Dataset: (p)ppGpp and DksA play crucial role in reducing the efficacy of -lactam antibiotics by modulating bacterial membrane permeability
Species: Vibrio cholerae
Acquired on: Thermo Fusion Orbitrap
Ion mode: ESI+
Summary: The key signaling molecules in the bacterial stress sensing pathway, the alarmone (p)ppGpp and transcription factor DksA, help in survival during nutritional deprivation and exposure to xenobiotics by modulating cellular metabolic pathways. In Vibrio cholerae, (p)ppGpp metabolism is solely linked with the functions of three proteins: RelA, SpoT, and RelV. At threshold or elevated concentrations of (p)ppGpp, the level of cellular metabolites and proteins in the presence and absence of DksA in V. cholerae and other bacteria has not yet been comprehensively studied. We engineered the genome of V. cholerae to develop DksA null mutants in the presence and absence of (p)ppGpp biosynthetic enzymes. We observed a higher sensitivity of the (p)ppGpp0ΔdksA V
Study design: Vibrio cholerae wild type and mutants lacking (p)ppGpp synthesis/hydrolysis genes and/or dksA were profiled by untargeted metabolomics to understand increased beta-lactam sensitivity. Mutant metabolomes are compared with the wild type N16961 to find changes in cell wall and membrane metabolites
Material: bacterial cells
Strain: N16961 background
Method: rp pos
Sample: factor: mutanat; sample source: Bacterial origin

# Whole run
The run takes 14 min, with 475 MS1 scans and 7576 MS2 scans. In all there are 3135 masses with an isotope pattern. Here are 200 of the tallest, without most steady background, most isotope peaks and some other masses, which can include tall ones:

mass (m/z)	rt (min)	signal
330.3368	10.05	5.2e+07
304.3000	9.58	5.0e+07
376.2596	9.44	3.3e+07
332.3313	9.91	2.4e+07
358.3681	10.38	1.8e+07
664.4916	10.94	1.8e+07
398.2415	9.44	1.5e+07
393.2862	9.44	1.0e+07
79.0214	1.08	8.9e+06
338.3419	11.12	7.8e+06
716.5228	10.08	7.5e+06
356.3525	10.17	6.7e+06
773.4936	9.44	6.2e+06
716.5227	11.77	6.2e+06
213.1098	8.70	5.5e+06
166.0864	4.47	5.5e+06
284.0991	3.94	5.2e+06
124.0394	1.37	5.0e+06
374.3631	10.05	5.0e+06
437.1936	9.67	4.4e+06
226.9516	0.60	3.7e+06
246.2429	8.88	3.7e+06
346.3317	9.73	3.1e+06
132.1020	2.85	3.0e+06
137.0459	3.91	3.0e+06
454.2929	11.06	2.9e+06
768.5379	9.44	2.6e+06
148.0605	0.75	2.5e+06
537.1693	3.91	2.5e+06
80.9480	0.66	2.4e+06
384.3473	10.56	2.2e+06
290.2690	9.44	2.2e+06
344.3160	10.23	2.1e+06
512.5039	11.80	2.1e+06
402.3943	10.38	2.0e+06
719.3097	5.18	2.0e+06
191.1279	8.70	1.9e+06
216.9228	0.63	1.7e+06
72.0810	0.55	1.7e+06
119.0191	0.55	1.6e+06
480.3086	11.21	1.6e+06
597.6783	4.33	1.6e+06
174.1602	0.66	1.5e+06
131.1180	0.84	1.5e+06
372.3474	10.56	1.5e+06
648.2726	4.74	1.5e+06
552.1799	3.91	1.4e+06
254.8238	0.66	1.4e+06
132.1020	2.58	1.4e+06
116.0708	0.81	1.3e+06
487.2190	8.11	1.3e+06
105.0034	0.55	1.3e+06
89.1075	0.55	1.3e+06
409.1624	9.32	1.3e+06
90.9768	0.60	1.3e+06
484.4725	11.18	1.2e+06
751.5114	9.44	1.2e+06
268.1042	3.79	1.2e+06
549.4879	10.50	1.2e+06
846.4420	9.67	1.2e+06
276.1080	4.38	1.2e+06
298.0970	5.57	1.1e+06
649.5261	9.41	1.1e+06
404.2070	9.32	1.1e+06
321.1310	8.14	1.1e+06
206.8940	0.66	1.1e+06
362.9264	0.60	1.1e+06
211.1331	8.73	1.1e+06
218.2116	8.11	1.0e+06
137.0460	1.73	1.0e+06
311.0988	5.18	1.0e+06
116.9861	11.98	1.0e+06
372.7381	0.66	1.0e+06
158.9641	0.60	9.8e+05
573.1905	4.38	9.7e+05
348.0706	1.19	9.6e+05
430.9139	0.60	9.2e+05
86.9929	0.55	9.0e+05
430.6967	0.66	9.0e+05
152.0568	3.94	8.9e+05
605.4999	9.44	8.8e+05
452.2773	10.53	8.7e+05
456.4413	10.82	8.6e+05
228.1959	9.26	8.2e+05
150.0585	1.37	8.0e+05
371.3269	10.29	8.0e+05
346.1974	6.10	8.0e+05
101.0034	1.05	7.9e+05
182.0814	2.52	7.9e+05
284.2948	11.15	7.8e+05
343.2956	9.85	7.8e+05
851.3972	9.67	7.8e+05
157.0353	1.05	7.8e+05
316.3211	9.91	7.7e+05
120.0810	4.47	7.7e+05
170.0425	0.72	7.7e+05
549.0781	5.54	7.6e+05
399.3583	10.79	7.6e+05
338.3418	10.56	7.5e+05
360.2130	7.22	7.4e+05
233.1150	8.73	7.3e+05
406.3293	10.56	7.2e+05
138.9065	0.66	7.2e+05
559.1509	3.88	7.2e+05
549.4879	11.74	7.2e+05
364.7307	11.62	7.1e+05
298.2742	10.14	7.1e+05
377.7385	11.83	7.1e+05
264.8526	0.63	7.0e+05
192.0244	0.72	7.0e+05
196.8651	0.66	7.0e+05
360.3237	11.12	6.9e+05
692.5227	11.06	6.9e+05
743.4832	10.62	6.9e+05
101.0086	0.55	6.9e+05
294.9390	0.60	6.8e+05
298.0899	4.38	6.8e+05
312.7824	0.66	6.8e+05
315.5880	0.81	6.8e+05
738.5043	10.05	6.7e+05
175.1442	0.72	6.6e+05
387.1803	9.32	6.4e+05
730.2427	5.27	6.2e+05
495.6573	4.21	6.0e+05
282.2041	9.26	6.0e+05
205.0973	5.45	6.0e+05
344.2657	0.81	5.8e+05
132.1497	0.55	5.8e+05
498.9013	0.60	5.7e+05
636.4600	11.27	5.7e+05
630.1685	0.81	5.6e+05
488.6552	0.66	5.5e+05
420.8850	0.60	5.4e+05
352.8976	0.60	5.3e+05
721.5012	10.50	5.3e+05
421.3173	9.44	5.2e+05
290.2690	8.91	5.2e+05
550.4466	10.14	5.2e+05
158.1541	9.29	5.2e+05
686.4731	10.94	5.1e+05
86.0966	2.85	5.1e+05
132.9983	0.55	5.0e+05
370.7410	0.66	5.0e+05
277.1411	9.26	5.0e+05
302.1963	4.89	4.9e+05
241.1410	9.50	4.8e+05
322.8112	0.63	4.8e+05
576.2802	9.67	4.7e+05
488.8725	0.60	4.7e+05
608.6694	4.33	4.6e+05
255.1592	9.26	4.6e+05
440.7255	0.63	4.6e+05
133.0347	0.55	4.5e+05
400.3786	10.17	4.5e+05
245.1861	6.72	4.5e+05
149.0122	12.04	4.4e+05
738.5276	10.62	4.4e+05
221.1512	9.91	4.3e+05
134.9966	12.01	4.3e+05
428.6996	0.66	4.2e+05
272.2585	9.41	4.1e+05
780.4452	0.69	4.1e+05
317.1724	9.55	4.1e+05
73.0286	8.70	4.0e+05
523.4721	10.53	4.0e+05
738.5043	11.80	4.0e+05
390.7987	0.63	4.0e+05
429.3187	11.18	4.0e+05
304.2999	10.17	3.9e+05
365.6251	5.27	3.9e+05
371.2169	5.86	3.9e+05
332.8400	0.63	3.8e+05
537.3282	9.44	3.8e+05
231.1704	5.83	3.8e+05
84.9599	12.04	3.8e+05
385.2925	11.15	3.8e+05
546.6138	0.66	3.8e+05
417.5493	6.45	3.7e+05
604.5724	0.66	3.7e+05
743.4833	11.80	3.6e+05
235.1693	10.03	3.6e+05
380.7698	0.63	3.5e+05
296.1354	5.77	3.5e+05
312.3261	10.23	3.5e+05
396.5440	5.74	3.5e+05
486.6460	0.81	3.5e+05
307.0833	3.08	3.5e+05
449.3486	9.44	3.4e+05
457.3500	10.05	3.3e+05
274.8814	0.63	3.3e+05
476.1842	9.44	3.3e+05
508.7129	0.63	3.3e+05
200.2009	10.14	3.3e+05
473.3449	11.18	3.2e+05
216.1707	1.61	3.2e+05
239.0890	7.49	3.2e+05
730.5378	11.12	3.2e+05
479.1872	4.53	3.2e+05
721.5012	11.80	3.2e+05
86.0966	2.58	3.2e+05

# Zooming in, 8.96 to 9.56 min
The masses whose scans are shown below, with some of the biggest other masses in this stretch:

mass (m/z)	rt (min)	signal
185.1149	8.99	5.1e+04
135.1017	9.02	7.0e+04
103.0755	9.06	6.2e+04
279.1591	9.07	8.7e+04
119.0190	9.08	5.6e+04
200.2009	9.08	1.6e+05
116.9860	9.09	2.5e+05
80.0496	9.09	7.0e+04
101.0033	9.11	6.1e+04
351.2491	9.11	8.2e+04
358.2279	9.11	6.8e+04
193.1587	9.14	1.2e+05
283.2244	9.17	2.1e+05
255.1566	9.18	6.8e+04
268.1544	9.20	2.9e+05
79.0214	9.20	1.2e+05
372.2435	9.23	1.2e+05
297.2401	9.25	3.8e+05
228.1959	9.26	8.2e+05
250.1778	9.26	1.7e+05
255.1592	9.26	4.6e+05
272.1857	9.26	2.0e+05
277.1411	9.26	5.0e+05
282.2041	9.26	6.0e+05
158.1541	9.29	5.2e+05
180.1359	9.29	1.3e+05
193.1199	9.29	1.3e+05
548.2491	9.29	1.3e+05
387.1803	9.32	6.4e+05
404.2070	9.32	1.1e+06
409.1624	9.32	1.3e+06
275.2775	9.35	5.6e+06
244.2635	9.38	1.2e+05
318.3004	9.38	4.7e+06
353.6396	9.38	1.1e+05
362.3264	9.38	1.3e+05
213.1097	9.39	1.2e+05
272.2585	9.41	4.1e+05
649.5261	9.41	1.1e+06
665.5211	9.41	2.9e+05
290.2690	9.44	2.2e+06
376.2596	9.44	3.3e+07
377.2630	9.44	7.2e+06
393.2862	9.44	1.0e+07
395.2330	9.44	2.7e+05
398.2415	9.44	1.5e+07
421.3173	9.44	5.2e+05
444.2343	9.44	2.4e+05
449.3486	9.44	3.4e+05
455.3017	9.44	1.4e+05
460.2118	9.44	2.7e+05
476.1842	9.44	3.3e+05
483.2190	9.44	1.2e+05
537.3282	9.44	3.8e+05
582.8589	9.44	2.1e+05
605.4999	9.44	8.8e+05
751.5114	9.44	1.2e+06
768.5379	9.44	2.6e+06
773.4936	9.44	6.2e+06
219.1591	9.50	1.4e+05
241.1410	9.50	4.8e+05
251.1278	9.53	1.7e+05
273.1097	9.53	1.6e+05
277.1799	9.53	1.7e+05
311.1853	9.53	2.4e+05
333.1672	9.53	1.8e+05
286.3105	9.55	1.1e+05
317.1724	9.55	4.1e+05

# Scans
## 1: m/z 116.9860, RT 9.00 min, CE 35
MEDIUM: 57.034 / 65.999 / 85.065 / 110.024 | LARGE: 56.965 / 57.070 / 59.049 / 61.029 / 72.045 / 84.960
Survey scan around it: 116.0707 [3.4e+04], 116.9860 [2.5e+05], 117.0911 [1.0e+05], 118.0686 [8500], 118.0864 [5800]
Likely inorganic or metal-containing ion. A better scan would help confirm this. Confidence 0.78.

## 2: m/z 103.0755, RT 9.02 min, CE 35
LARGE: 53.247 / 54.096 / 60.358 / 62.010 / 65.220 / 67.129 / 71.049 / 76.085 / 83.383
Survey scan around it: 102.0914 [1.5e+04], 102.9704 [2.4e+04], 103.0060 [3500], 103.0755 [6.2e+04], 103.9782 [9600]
Ion C5H11O2+, likely [M+H]+ of C5H10O2; structure open. Some main peaks are unassigned, so the spectrum may be mixed.

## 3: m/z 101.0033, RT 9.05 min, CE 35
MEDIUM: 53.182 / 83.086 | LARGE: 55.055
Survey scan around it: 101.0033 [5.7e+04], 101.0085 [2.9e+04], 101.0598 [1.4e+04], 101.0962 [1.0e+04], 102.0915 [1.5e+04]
Ion formula C2H6NaOS+; adduct and structure open. This ion alone may not settle the call. Some main peaks are unassigned, so the spectrum may be mixed.

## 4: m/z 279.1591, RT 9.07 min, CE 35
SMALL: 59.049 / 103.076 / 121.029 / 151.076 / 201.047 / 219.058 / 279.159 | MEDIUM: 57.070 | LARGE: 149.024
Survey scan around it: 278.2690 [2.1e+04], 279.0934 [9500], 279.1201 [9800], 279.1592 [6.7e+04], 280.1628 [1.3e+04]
[M+H]+ of C16H22O4; probably Dibutyl phthalate, CCCCOC(=O)c1ccccc1C(=O)OCCCC or a near isomer. Confidence 0.82. Class: Benzene and substituted derivatives.
Fragment ions: 279.159 = precursor; 149.024 = C8H5O3+; 121.029 = C7H5O2+; 57.070 = C4H9+

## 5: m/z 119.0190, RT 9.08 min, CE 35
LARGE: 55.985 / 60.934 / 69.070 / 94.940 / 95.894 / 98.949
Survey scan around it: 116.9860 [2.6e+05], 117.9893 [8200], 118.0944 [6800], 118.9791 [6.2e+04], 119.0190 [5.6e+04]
Likely inorganic or metal-containing ion. Confidence 0.65. The spectrum may be mixed.

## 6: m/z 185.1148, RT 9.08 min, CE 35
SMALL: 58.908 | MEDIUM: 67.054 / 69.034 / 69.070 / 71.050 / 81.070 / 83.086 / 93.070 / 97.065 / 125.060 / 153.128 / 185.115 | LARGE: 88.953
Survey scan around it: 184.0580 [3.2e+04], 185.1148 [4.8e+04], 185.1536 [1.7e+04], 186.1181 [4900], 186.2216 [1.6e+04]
Tentative composition C8H18NaO3+.

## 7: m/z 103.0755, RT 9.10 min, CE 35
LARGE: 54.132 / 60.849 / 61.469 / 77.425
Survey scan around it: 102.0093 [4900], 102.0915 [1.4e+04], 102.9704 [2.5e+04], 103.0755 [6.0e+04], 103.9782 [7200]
Ion formula C5H11O2+; adduct and structure open. A better scan would help confirm this. Some main peaks are unassigned, so the spectrum may be mixed.

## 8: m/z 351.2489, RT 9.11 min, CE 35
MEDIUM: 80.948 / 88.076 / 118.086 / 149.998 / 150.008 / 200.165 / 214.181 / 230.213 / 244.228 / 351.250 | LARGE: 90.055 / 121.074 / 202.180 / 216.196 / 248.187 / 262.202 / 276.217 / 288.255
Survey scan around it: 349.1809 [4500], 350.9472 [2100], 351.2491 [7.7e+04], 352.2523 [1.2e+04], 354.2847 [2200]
Tentative composition C16H35N2O6+. Confidence 0.73.
Fragment ions: 351.250 = precursor; 276.217 = C14H30NO4+ loss of C2H5NO2; 262.202 = C13H28NO4+ loss of C3H7NO2; 248.187 = C12H26NO4+; 244.228 = C14H30NO2+; 230.213 = C13H28NO2+; 216.196 = C12H26NO2+; 214.181 = C12H24NO2+; 202.180 = C11H24NO2+; 200.165 = C11H22NO2+; 118.086 = C5H12NO2+; 90.055 = C3H8NO2+; 88.076 = C4H10NO+

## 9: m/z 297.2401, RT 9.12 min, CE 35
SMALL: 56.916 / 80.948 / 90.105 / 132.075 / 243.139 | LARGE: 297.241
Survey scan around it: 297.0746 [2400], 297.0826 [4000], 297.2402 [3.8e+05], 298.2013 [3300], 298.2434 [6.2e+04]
Ion formula C16H34NaO3+; adduct and structure open. This ion alone may not settle the call.

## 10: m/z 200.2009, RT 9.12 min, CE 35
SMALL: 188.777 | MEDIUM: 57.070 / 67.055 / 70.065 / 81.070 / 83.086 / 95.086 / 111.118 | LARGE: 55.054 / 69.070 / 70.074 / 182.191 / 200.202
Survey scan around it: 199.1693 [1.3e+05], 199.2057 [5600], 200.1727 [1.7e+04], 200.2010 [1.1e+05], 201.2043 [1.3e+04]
Ion C12H26NO+, likely [M+H]+ of C12H25NO; structure open. Confidence 0.80.
Fragment ions: 200.202 = precursor; 182.191 = C12H24N+ loss of H2O; 111.118 = C8H15+ loss of C4H11NO; 95.086 = C7H11+; 83.086 = C6H11+; 81.070 = C6H9+; 70.065 = C4H8N+; 69.070 = C5H9+; 67.055 = C5H7+; 57.070 = C4H9+; 55.054 = C4H7+

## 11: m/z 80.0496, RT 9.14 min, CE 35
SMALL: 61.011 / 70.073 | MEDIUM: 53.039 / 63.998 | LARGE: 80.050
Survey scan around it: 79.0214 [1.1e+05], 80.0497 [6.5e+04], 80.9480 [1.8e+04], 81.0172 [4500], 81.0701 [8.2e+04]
Tentative composition C5H6N+. A better scan would help confirm this.

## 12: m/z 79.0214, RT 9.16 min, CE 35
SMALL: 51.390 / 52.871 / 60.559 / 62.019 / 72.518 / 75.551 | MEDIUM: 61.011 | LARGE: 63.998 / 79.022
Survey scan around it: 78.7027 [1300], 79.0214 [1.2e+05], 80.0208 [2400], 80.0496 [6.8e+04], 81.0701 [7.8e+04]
Dimethyl sulfoxide, C[S+](C)[O-]; C2H6OS, [M+H]+. No standard was run. Confidence 0.90.
Fragment ions: 79.022 = precursor; 61.011 = C2H5S+ loss of H2O
Candidates for C2H6OS [M+H]+, with the chance of each: Dimethyl sulfoxide, C[S+](C)[O-] 90%; not listed 10%

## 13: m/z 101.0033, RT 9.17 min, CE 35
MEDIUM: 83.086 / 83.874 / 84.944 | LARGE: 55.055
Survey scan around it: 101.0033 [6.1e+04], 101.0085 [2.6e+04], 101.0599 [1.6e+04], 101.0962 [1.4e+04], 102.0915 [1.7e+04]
Ion formula C2H6NaOS+; adduct and structure open. This ion alone may not settle the call. Some main peaks are unassigned, so the spectrum may be mixed.

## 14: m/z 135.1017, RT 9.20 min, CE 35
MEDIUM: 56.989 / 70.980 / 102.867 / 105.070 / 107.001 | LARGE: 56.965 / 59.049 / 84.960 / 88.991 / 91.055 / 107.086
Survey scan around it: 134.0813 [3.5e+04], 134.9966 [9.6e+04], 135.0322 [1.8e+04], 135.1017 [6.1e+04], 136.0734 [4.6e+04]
Tentative composition C6H15O3+. Some main peaks are unassigned, so the spectrum may be mixed. The spectrum may be mixed.

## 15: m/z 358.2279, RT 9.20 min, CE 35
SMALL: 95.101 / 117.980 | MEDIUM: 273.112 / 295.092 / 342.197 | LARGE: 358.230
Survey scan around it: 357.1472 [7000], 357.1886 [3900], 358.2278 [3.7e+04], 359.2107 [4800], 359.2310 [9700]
Tentative composition C24H28N3+. A better scan would help confirm this.

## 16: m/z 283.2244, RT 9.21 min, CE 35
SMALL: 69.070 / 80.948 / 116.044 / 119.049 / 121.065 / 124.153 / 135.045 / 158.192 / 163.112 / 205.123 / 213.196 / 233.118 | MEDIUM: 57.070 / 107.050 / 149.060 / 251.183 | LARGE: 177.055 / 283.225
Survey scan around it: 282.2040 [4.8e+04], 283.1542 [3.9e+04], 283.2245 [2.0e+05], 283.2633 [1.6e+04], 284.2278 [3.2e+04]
Ion formula C15H32NaO3+; adduct and structure open. This ion alone may not settle the call.

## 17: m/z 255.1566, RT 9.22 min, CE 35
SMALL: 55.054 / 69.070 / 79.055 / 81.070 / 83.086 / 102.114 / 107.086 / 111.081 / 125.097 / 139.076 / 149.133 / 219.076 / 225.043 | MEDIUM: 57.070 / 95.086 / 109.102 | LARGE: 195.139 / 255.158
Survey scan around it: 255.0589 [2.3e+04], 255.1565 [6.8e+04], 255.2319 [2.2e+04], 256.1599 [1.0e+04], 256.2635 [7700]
Ion C12H24NaO4+, likely [M+Na]+ of C12H24O4; structure open. A better scan would help confirm this. Confidence 0.70.
Fragment ions: 255.158 = precursor; 195.139 = C12H19O2+; 149.133 = C11H17+; 139.076 = C8H11O2+; 125.097 = C8H13O+; 111.081 = C7H11O+; 109.102 = C8H13+; 107.086 = C8H11+; 95.086 = C7H11+; 83.086 = C6H11+; 81.070 = C6H9+; 79.055 = C6H7+; 69.070 = C5H9+; 57.070 = C4H9+; 55.054 = C4H7+

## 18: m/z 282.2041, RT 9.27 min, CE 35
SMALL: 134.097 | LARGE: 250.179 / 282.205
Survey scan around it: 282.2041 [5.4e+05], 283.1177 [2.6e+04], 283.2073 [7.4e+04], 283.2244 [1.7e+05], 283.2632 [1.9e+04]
Losses from the precursor: CH4O to 250.179. Candidate ion formulas, none certain: C14H29NNaO3+ 0.22.

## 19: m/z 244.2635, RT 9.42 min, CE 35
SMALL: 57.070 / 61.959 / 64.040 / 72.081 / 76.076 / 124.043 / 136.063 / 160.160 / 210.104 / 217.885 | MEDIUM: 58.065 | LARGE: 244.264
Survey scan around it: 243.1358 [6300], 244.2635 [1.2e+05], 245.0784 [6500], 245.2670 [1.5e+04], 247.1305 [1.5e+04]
Ion C15H34NO+, likely [M+H]+ of C15H33NO; structure open. Confidence 0.89. Class: Organonitrogen compounds.
Fragment ions: 244.264 = precursor; 76.076 = C3H10NO+; 72.081 = C4H10N+; 58.065 = C3H8N+; 57.070 = C4H9+
Candidates for C15H33NO [M+H]+, with the chance of each: 2-[dodecyl(methyl)amino]ethanol, CCCCCCCCCCCCN(C)CCO 16%; not listed 84%

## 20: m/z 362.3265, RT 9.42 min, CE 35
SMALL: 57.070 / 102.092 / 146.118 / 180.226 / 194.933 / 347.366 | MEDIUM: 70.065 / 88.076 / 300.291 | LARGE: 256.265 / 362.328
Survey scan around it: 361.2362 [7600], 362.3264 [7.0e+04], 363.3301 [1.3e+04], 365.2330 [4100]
Ion formula C20H44NO4+; adduct and structure open. Confidence 1.00. Class: Organonitrogen compounds.
Fragment ions: 362.328 = precursor; 300.291 = C18H38NO2+ loss of C2H6O2; 256.265 = C16H34NO+; 146.118 = C7H16NO2+; 102.092 = C5H12NO+; 88.076 = C4H10NO+; 70.065 = C4H8N+; 57.070 = C4H9+

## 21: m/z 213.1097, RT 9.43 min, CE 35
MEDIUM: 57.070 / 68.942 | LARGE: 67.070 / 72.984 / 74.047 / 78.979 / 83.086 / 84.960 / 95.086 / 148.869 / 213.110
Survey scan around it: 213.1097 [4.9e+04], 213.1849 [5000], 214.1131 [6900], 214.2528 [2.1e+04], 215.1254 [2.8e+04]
Ion formula C9H18NaO4+; adduct and structure open. This ion alone may not settle the call. Some main peaks are unassigned, so the spectrum may be mixed.

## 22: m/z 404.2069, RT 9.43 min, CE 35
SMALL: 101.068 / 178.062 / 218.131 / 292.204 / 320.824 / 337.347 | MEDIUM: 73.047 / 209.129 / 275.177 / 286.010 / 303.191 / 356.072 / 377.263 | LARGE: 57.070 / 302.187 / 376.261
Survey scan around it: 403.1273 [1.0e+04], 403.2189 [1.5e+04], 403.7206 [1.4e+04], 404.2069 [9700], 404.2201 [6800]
Ion formula C22H30NO6+; adduct and structure open. A better scan would help confirm this. The spectrum may be mixed.

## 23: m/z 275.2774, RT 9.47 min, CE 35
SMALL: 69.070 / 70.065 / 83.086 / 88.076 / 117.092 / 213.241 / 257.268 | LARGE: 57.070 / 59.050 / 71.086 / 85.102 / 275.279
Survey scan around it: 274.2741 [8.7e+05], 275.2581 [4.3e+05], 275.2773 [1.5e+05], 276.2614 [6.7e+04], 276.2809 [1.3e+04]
Ion formula C16H36NO2+; adduct and structure open. What was isolated is the M+1 isotope of that ion. Confidence 0.98. The spectrum may be mixed.

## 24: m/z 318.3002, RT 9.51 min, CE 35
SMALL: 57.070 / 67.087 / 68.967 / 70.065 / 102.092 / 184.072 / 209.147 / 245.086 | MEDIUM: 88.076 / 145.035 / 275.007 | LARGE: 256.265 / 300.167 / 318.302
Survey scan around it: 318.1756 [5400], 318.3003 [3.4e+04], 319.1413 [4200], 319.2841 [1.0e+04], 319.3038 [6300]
Tentative composition C18H40NO3+.

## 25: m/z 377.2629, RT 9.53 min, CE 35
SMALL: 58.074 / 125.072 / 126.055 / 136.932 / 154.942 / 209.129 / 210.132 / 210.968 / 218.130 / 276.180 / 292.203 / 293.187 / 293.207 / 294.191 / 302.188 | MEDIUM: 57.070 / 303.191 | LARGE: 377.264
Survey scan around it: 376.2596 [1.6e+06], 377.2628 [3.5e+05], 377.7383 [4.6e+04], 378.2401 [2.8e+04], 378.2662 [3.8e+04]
Ion formula C21H34N3O3+; adduct and structure open. What was isolated is the M+1 isotope of that ion.

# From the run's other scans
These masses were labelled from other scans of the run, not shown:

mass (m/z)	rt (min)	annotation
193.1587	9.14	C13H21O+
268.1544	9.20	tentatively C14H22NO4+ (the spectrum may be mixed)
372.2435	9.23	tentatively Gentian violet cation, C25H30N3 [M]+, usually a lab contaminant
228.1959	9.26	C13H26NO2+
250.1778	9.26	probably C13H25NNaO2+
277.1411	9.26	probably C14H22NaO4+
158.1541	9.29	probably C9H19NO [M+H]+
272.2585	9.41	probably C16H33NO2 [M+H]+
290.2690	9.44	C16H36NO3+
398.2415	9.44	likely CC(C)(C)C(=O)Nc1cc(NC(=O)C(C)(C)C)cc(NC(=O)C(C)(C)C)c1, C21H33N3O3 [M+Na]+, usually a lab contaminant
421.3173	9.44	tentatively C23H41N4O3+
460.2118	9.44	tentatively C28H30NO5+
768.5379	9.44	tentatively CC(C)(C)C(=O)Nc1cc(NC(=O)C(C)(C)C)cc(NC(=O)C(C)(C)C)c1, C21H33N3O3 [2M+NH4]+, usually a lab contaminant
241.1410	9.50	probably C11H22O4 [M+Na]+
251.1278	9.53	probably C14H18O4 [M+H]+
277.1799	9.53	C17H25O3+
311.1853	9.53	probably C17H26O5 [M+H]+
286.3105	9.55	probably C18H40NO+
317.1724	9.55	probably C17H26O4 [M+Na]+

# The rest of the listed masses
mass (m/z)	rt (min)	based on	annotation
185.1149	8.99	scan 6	tentatively C8H18NaO3+
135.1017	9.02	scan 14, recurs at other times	tentatively C6H15O3+ (the spectrum may be mixed) (perhaps background, or a peak's tail)
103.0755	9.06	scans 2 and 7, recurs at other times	probably C5H10O2 [M+H]+ (the spectrum may be mixed) (perhaps background, or a peak's tail)
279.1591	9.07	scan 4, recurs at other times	likely Dibutyl phthalate or an isomer, C16H22O4 [M+H]+, usually a lab contaminant (perhaps background, or a peak's tail)
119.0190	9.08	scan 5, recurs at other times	probably an inorganic or metal-containing ion (perhaps background, or a peak's tail)
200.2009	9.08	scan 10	probably C12H25NO [M+H]+
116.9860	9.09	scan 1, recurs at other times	probably an inorganic or metal-containing ion (perhaps background, or a peak's tail)
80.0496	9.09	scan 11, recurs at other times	tentatively C5H6N+ (perhaps background, or a peak's tail)
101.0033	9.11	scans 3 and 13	probably C2H6NaOS+ (the spectrum may be mixed)
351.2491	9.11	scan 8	tentatively C16H35N2O6+
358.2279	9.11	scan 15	tentatively C24H28N3+
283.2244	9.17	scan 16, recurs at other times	probably C15H32NaO3+ (perhaps background, or a peak's tail)
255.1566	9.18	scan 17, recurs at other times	probably C12H24O4 [M+Na]+ (perhaps background, or a peak's tail)
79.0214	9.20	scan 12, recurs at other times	Dimethyl sulfoxide, C2H6OS [M+H]+, usually a lab contaminant (perhaps background, or a peak's tail)
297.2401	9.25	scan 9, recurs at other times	probably C16H34NaO3+ (perhaps background, or a peak's tail)
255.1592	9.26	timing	probably [M+H]+ of the molecule that gives 277.1411 (C14H22O4)
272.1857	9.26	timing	probably [M+NH4]+ of the molecule that gives 277.1411 (C14H22O4)
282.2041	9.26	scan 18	unknown
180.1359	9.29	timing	probably [M+Na]+ of the molecule that gives 158.1541 (C9H19NO)
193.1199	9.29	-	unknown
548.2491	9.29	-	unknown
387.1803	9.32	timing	probably [M+H]+ of the molecule that gives 404.2070 (C22H26O6)
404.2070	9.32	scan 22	probably C22H30NO6+ (the spectrum may be mixed), which with 387.1803 and 409.1624 fits [M+NH4]+ of C22H26O6
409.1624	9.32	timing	probably [M+Na]+ of the molecule that gives 404.2070 (C22H26O6)
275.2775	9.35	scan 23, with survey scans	probably an isotope peak of 274.2742
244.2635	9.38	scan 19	probably C15H33NO [M+H]+
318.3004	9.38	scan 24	tentatively C18H40NO3+
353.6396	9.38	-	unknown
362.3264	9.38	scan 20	C20H44NO4+
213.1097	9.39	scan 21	probably C9H18NaO4+ (the spectrum may be mixed)
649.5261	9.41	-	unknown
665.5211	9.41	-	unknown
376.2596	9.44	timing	probably [M+H]+ of the molecule that gives 398.2415 (C21H33N3O3), usually a lab contaminant
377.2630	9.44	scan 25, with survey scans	probably an isotope peak of 376.2596
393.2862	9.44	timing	probably [M+NH4]+ of the molecule that gives 398.2415 (C21H33N3O3), usually a lab contaminant
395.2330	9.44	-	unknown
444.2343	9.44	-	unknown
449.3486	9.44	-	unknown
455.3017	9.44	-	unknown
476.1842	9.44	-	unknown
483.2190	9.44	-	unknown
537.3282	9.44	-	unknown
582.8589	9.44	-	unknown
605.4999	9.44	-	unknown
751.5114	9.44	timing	probably [2M+H]+ of the molecule that gives 398.2415 (C21H33N3O3), usually a lab contaminant
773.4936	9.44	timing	probably [2M+Na]+ of the molecule that gives 398.2415 (C21H33N3O3), usually a lab contaminant
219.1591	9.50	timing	probably [M+H]+ of the molecule that gives 241.1410 (C11H22O4)
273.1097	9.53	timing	probably [M+Na]+ of the molecule that gives 251.1278 (C14H18O4)
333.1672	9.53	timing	probably [M+Na]+ of the molecule that gives 311.1853 (C17H26O5)

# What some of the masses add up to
- At 9.26 min, 3 masses probably come from one molecule, C14H22O4: 277.1411 [M+Na]+, 255.1592 [M+H]+ and 272.1857 [M+NH4]+.
- At 9.29 min, 2 masses probably come from one molecule, C9H19NO: 158.1541 [M+H]+ and 180.1359 [M+Na]+.
- At 9.32 min, 3 masses probably come from one molecule, C22H26O6: 404.2070 [M+NH4]+, 387.1803 [M+H]+ and 409.1624 [M+Na]+.
- At 9.44 min, 5 masses probably come from one molecule, likely CC(C)(C)C(=O)Nc1cc(NC(=O)C(C)(C)C)cc(NC(=O)C(C)(C)C)c1 (C21H33N3O3), usually a lab contaminant: 398.2415 [M+Na]+, 376.2596 [M+H]+, 393.2862 [M+NH4]+, 751.5114 [2M+H]+ and 773.4936 [2M+Na]+.
- At 9.50 min, 2 masses probably come from one molecule, C11H22O4: 241.1410 [M+Na]+ and 219.1591 [M+H]+.
- At 9.53 min, 2 masses probably come from one molecule, C17H26O5: 311.1853 [M+H]+ and 333.1672 [M+Na]+.
- At 9.53 min, 2 masses probably come from one molecule, C14H18O4: 251.1278 [M+H]+ and 273.1097 [M+Na]+.